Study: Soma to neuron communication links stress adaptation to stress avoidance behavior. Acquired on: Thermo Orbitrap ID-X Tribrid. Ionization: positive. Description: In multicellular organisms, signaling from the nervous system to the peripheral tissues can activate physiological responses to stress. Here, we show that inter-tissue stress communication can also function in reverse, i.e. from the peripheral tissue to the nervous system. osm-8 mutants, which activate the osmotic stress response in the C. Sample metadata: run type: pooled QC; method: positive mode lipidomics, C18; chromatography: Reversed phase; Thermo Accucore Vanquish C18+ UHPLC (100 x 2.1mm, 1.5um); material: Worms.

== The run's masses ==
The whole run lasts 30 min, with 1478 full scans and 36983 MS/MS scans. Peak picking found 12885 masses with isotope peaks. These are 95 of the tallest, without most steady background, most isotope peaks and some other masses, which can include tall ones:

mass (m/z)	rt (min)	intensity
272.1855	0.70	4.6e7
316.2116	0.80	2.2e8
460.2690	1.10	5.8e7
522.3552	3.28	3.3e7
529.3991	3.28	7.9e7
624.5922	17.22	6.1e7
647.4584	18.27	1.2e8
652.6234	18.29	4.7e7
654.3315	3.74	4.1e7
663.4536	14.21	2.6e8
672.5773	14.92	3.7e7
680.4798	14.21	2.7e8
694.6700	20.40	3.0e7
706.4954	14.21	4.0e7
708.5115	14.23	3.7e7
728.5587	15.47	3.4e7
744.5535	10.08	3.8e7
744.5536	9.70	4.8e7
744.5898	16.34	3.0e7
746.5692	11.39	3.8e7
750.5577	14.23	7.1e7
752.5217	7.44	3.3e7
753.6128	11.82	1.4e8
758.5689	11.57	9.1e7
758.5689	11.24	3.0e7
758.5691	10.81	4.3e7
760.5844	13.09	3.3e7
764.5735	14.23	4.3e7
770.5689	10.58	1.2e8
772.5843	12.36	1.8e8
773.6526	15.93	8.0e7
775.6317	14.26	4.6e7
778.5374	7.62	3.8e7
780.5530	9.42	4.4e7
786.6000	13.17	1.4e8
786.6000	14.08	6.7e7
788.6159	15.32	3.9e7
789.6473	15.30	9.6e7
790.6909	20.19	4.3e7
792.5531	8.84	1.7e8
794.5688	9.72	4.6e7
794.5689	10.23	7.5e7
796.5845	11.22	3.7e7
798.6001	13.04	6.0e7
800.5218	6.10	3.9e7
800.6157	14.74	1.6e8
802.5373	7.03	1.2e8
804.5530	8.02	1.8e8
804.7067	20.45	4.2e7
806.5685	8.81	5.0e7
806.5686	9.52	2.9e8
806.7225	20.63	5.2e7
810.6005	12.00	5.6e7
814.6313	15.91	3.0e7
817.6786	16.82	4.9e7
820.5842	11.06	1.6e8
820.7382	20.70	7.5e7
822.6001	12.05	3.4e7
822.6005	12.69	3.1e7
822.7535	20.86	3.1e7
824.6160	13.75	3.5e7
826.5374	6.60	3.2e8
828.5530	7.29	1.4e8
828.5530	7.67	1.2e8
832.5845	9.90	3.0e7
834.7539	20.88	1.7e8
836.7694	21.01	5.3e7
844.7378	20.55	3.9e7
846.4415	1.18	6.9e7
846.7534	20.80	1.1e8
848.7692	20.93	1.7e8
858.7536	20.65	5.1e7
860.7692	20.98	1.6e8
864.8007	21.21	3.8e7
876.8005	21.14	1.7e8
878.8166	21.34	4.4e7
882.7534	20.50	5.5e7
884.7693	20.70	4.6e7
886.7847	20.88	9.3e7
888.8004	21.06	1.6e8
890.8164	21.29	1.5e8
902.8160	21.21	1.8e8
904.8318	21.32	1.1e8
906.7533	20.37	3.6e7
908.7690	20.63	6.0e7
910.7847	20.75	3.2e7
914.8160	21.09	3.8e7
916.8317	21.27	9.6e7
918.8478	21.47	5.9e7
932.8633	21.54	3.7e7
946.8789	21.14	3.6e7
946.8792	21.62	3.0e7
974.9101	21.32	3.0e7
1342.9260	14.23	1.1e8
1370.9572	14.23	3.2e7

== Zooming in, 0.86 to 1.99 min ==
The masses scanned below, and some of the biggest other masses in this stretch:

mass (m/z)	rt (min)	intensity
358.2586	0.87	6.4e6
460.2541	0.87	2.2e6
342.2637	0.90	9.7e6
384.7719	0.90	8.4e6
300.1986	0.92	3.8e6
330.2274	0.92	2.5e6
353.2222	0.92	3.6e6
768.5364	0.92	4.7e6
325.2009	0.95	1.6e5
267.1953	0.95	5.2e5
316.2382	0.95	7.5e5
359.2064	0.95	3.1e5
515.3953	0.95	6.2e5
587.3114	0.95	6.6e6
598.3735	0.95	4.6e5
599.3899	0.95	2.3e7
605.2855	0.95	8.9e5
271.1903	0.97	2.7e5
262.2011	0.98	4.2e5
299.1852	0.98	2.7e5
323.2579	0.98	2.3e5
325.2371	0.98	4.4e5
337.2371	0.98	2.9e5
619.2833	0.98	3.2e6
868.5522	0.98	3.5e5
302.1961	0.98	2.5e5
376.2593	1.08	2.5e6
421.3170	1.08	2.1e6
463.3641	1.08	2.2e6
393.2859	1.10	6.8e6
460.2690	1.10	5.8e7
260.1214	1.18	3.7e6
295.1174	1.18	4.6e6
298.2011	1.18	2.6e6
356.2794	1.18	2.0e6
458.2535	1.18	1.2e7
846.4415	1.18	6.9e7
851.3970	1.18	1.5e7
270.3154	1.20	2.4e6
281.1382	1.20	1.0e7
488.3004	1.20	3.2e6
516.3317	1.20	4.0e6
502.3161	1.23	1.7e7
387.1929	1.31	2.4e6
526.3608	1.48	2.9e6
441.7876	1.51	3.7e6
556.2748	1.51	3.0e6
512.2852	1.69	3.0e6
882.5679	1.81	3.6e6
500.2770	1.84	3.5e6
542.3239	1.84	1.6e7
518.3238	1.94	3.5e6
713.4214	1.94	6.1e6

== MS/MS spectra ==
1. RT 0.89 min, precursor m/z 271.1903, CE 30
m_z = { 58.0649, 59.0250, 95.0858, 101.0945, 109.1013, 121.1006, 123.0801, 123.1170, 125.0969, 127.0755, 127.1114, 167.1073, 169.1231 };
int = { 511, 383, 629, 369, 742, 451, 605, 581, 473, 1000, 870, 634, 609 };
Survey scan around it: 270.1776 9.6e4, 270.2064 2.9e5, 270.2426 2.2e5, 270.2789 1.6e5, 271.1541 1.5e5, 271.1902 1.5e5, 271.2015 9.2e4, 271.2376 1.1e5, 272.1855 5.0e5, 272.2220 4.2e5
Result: Ion formula probably C15H27O4+. Confidence 0.56. The spectrum may be mixed.
Chance of each structure for C15H26O4 [M+H]+: plakortide L, CCCC=CC1(CC)CC(CC)C(CC(=O)O)OO1, p=0.05; (5-oxo-2,3-dipropyloxolan-3-yl) 2-methylbutanoate, CCCC1OC(=O)CC1(CCC)OC(=O)C(C)CC, p=0.05; something else, p=0.90
Peak formulas, by exact mass: 167.1073 = C10H15O2+; 127.1114 = C8H15O+; 127.0755 = C7H11O2+; 123.1170 = C9H15+; 123.0801 = C8H11O+; 121.1006 = C9H13+; 109.1013 = C8H13+; 95.0858 = C7H11+

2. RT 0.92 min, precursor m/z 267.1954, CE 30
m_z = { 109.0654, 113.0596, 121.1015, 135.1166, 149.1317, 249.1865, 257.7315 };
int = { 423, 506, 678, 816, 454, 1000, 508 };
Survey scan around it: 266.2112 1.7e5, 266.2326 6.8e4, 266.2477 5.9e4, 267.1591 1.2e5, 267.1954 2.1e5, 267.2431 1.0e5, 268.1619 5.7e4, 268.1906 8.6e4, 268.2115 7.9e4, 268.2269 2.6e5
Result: The ion is C16H27O3+. Confidence 0.92. The spectrum may be mixed.
Peak formulas, by exact mass: 149.1317 = C11H17+; 135.1166 = C10H15+; 121.1015 = C9H13+; 113.0596 = C6H9O2+; 109.0654 = C7H9O+

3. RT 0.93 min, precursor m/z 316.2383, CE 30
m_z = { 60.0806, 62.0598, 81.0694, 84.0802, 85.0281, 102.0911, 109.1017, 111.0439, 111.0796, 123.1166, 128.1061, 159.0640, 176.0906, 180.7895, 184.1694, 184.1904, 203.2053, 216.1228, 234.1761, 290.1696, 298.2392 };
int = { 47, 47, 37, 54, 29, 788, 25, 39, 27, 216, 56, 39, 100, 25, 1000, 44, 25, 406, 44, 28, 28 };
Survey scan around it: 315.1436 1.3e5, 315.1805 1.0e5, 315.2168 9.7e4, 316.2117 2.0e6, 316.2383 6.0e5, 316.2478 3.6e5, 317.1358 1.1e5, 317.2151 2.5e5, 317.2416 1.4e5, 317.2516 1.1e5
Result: Fragments with one fitting formula: 123.1166 C9H15+, 102.0911 C5H12NO+, 84.0802 C5H10N+. The spectrum may be mixed.

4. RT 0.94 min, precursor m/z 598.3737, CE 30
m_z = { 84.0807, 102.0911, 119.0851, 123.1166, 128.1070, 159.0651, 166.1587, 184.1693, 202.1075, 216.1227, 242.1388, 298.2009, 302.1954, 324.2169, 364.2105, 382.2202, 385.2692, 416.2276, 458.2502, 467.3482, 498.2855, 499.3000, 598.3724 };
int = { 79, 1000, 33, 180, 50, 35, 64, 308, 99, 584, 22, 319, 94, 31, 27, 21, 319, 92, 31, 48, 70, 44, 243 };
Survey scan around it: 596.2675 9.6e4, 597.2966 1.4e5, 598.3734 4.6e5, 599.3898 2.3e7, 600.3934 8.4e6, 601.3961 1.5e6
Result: Fragments with one fitting formula: 166.1587 C11H20N+, 128.1070 C7H14NO+, 123.1166 C9H15+, 102.0911 C5H12NO+, 84.0807 C5H10N+.

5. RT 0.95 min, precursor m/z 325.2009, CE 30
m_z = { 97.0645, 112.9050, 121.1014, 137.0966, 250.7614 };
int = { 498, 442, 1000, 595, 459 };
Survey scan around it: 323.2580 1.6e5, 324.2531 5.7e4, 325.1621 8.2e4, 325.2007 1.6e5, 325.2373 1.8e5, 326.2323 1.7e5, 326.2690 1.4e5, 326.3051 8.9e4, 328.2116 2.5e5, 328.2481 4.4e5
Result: Ion formula probably C18H29O5+. This scan alone may not settle the call. Confidence 0.71. The spectrum may be mixed.
Peak formulas, by exact mass: 137.0966 = C9H13O+; 121.1014 = C9H13+; 97.0645 = C6H9O+

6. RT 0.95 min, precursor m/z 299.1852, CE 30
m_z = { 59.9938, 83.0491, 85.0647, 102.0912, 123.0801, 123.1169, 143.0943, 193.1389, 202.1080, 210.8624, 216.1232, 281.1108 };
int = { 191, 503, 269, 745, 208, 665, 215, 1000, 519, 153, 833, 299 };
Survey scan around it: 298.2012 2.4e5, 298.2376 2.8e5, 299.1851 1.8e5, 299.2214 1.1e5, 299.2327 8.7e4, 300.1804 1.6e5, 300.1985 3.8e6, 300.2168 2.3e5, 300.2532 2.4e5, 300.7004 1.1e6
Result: The ion is C16H27O5+. This ion alone may not settle the call. Some main peaks are unassigned, so the spectrum may be mixed. The spectrum may be mixed.

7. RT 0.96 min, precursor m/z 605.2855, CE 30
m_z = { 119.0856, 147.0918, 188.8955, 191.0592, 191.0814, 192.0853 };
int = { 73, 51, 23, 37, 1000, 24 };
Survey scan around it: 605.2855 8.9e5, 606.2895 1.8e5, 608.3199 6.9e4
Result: Fragments with one fitting formula: 147.0918 C9H11N2+, 119.0856 C9H11+.

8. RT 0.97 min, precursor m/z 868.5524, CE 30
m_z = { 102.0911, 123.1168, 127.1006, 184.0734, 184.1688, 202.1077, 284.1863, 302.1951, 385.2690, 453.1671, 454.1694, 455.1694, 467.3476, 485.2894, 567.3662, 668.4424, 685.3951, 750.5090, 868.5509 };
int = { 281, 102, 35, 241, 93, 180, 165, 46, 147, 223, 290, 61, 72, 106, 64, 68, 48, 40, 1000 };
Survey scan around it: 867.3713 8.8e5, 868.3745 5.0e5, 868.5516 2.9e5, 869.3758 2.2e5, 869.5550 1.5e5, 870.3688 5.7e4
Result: Fragments with one fitting formula: 123.1168 C9H15+, 102.0911 C5H12NO+. The spectrum may be mixed.

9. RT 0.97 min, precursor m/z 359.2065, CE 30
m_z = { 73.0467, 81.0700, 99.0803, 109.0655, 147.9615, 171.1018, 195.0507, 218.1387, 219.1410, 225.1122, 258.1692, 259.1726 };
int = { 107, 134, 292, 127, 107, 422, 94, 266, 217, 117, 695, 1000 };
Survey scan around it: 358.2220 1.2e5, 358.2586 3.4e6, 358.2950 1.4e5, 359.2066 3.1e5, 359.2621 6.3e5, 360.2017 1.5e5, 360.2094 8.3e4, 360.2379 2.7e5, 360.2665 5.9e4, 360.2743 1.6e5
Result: Ion formula probably C18H31O7+. This ion alone may not settle the call. The spectrum may be mixed.

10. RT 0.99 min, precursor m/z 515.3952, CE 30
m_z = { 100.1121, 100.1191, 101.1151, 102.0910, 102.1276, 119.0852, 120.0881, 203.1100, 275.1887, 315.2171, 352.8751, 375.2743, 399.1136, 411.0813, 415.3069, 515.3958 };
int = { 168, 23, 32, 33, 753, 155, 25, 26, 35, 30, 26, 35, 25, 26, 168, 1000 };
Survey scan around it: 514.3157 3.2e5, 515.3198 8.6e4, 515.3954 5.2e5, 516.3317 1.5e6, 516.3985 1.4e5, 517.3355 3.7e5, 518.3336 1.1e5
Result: Fragments with one fitting formula: 119.0852 C9H11+, 102.1276 C6H16N+, 100.1121 C6H14N+. Ranked ion formulas (unconfirmed): C30H51N4O3+, score 0.39.

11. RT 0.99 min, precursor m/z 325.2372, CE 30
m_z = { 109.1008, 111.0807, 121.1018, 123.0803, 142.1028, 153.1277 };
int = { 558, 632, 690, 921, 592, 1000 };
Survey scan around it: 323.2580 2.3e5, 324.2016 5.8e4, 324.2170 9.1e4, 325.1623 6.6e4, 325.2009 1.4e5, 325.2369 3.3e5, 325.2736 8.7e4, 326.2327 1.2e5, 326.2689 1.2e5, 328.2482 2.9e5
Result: The ion is C19H33O4+. This scan alone may not settle the call. Confidence 0.96.
Peak formulas, by exact mass: 153.1277 = C10H17O+; 123.0803 = C8H11O+; 121.1018 = C9H13+; 111.0807 = C7H11O+; 109.1008 = C8H13+

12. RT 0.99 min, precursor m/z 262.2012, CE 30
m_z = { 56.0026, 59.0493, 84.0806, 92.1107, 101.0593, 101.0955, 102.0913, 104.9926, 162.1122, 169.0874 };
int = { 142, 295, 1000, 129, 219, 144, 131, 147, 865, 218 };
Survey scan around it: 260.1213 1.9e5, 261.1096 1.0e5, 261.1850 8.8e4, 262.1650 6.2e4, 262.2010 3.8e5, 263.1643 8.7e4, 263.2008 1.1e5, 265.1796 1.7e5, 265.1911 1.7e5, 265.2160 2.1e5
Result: Ion formula probably C13H28NO4+. Confidence 0.81.
Peak formulas, by exact mass: 162.1122 = C7H16NO3+; 102.0913 = C5H12NO+; 101.0955 = C6H13O+; 101.0593 = C5H9O2+; 84.0806 = C5H10N+; 59.0493 = C3H7O+

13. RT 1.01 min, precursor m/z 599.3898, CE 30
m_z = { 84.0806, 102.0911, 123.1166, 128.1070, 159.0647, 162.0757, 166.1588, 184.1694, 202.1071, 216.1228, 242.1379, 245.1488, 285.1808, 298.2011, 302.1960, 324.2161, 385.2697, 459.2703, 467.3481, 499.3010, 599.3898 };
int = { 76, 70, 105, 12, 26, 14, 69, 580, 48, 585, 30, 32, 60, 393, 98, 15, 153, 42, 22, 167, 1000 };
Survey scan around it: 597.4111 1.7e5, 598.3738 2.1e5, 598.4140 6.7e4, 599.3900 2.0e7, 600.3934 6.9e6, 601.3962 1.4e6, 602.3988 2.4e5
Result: Ranked ion formulas (unconfirmed): C31H55N2O9+, score 0.77. If C31H55N2O9+: assigned ions: 499.3010 C25H43N2O8+, 459.2703 C22H39N2O8+, 385.2697 C20H37N2O5+, 302.1960 C15H28NO5+, 298.2011 C16H28NO4+, 285.1808 C14H25N2O4+, 245.1488 C11H21N2O4+, 242.1379 C12H20NO4+, 216.1228 C10H18NO4+, 202.1071 C9H16NO4+, 184.1694 C11H22NO+, 166.1588 C11H20N+, 159.0647 C7H11O4+, 123.1166 C9H15+, 102.0911 C5H12NO+, 84.0806 C5H10N+.

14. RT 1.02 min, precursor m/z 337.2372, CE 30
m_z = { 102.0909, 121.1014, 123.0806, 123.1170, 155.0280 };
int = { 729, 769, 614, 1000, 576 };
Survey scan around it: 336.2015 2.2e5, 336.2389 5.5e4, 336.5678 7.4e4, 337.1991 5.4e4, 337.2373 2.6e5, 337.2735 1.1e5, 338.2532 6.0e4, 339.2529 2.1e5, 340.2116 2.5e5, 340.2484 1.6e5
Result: The ion is C20H33O4+. Confidence 0.90.
Peak formulas, by exact mass: 123.1170 = C9H15+; 123.0806 = C8H11O+; 121.1014 = C9H13+

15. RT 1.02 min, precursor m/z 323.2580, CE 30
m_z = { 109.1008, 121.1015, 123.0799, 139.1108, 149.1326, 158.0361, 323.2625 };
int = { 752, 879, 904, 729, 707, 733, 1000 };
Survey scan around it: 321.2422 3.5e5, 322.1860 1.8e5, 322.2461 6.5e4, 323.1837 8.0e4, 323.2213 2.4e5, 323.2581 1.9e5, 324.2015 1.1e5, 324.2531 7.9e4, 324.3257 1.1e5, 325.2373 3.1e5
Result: The ion is C20H35O3+. Confidence 0.95.
Peak formulas, by exact mass: 149.1326 = C11H17+; 139.1108 = C9H15O+; 123.0799 = C8H11O+; 121.1015 = C9H13+; 109.1008 = C8H13+

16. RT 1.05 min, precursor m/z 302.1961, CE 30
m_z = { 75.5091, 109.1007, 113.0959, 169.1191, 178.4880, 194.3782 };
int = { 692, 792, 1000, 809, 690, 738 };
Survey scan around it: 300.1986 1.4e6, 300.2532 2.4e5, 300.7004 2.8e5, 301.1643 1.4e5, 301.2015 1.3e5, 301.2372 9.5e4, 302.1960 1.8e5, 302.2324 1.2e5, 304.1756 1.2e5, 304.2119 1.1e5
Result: Ion formula probably C15H28NO5+. Some main peaks are unassigned, so the spectrum may be mixed.

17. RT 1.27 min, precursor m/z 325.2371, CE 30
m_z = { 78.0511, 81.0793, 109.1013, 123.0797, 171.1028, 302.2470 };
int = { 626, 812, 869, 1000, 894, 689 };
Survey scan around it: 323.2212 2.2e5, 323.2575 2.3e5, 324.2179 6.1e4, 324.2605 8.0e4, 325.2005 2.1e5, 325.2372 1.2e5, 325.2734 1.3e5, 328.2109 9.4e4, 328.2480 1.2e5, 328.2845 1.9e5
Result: Ion formula probably C19H33O4+. This scan alone may not settle the call. The spectrum may be mixed.

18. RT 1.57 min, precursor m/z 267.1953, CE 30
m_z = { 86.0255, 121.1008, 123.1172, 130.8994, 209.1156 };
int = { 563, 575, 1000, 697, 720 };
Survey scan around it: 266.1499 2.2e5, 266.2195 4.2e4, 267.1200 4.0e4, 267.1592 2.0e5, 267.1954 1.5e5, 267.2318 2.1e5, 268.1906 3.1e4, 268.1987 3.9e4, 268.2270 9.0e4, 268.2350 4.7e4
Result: Ion formula probably C16H27O3+. This scan alone may not settle the call. The spectrum may be mixed.

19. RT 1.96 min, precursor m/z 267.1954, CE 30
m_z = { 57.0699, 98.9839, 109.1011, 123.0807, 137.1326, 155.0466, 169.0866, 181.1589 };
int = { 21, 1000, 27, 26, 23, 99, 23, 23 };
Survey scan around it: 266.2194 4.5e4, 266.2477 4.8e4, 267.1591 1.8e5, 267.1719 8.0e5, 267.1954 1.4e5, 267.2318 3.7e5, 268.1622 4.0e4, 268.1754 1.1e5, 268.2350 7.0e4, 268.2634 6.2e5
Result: The ion is C16H27O3+. This scan alone may not settle the call. Some main peaks are unassigned, so the spectrum may be mixed. The spectrum may be mixed.

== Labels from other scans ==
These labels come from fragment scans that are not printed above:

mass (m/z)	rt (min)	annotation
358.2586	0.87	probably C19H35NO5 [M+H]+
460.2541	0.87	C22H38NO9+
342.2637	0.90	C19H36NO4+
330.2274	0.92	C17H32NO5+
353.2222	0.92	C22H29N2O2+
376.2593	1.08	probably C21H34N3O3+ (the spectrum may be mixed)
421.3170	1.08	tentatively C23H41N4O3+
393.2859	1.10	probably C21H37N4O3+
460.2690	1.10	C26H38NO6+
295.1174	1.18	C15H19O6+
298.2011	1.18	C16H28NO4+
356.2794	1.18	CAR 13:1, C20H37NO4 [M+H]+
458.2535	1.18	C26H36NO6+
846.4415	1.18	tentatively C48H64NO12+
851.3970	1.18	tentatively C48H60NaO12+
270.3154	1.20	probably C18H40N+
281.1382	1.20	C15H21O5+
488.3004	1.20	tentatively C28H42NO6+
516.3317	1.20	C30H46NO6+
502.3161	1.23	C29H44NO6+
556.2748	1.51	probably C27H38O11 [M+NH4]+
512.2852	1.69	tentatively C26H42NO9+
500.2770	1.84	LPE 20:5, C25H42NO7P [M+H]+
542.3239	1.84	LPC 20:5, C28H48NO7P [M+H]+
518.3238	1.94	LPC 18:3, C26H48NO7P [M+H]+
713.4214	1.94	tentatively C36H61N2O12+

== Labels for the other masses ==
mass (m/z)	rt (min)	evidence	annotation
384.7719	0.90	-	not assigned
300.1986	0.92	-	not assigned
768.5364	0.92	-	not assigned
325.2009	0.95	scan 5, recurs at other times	tentatively C18H29O5+ (the spectrum may be mixed) (perhaps background, or a peak's tail)
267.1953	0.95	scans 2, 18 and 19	C16H27O3+ (the spectrum may be mixed)
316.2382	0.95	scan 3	not assigned
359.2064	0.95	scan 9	tentatively C18H31O7+ (the spectrum may be mixed)
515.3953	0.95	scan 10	not assigned
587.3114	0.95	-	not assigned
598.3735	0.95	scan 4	not assigned
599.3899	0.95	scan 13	not assigned
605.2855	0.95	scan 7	not assigned
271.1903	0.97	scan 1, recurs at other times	tentatively C15H27O4+ (the spectrum may be mixed) (perhaps background, or a peak's tail)
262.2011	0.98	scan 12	tentatively C13H28NO4+
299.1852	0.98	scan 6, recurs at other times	probably C16H27O5+ (the spectrum may be mixed) (perhaps background, or a peak's tail)
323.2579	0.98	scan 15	C20H35O3+
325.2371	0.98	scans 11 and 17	probably C19H33O4+
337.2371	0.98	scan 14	C20H33O4+
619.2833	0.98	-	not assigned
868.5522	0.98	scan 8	not assigned
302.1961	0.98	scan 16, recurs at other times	tentatively C15H28NO5+ (the spectrum may be mixed) (perhaps background, or a peak's tail)
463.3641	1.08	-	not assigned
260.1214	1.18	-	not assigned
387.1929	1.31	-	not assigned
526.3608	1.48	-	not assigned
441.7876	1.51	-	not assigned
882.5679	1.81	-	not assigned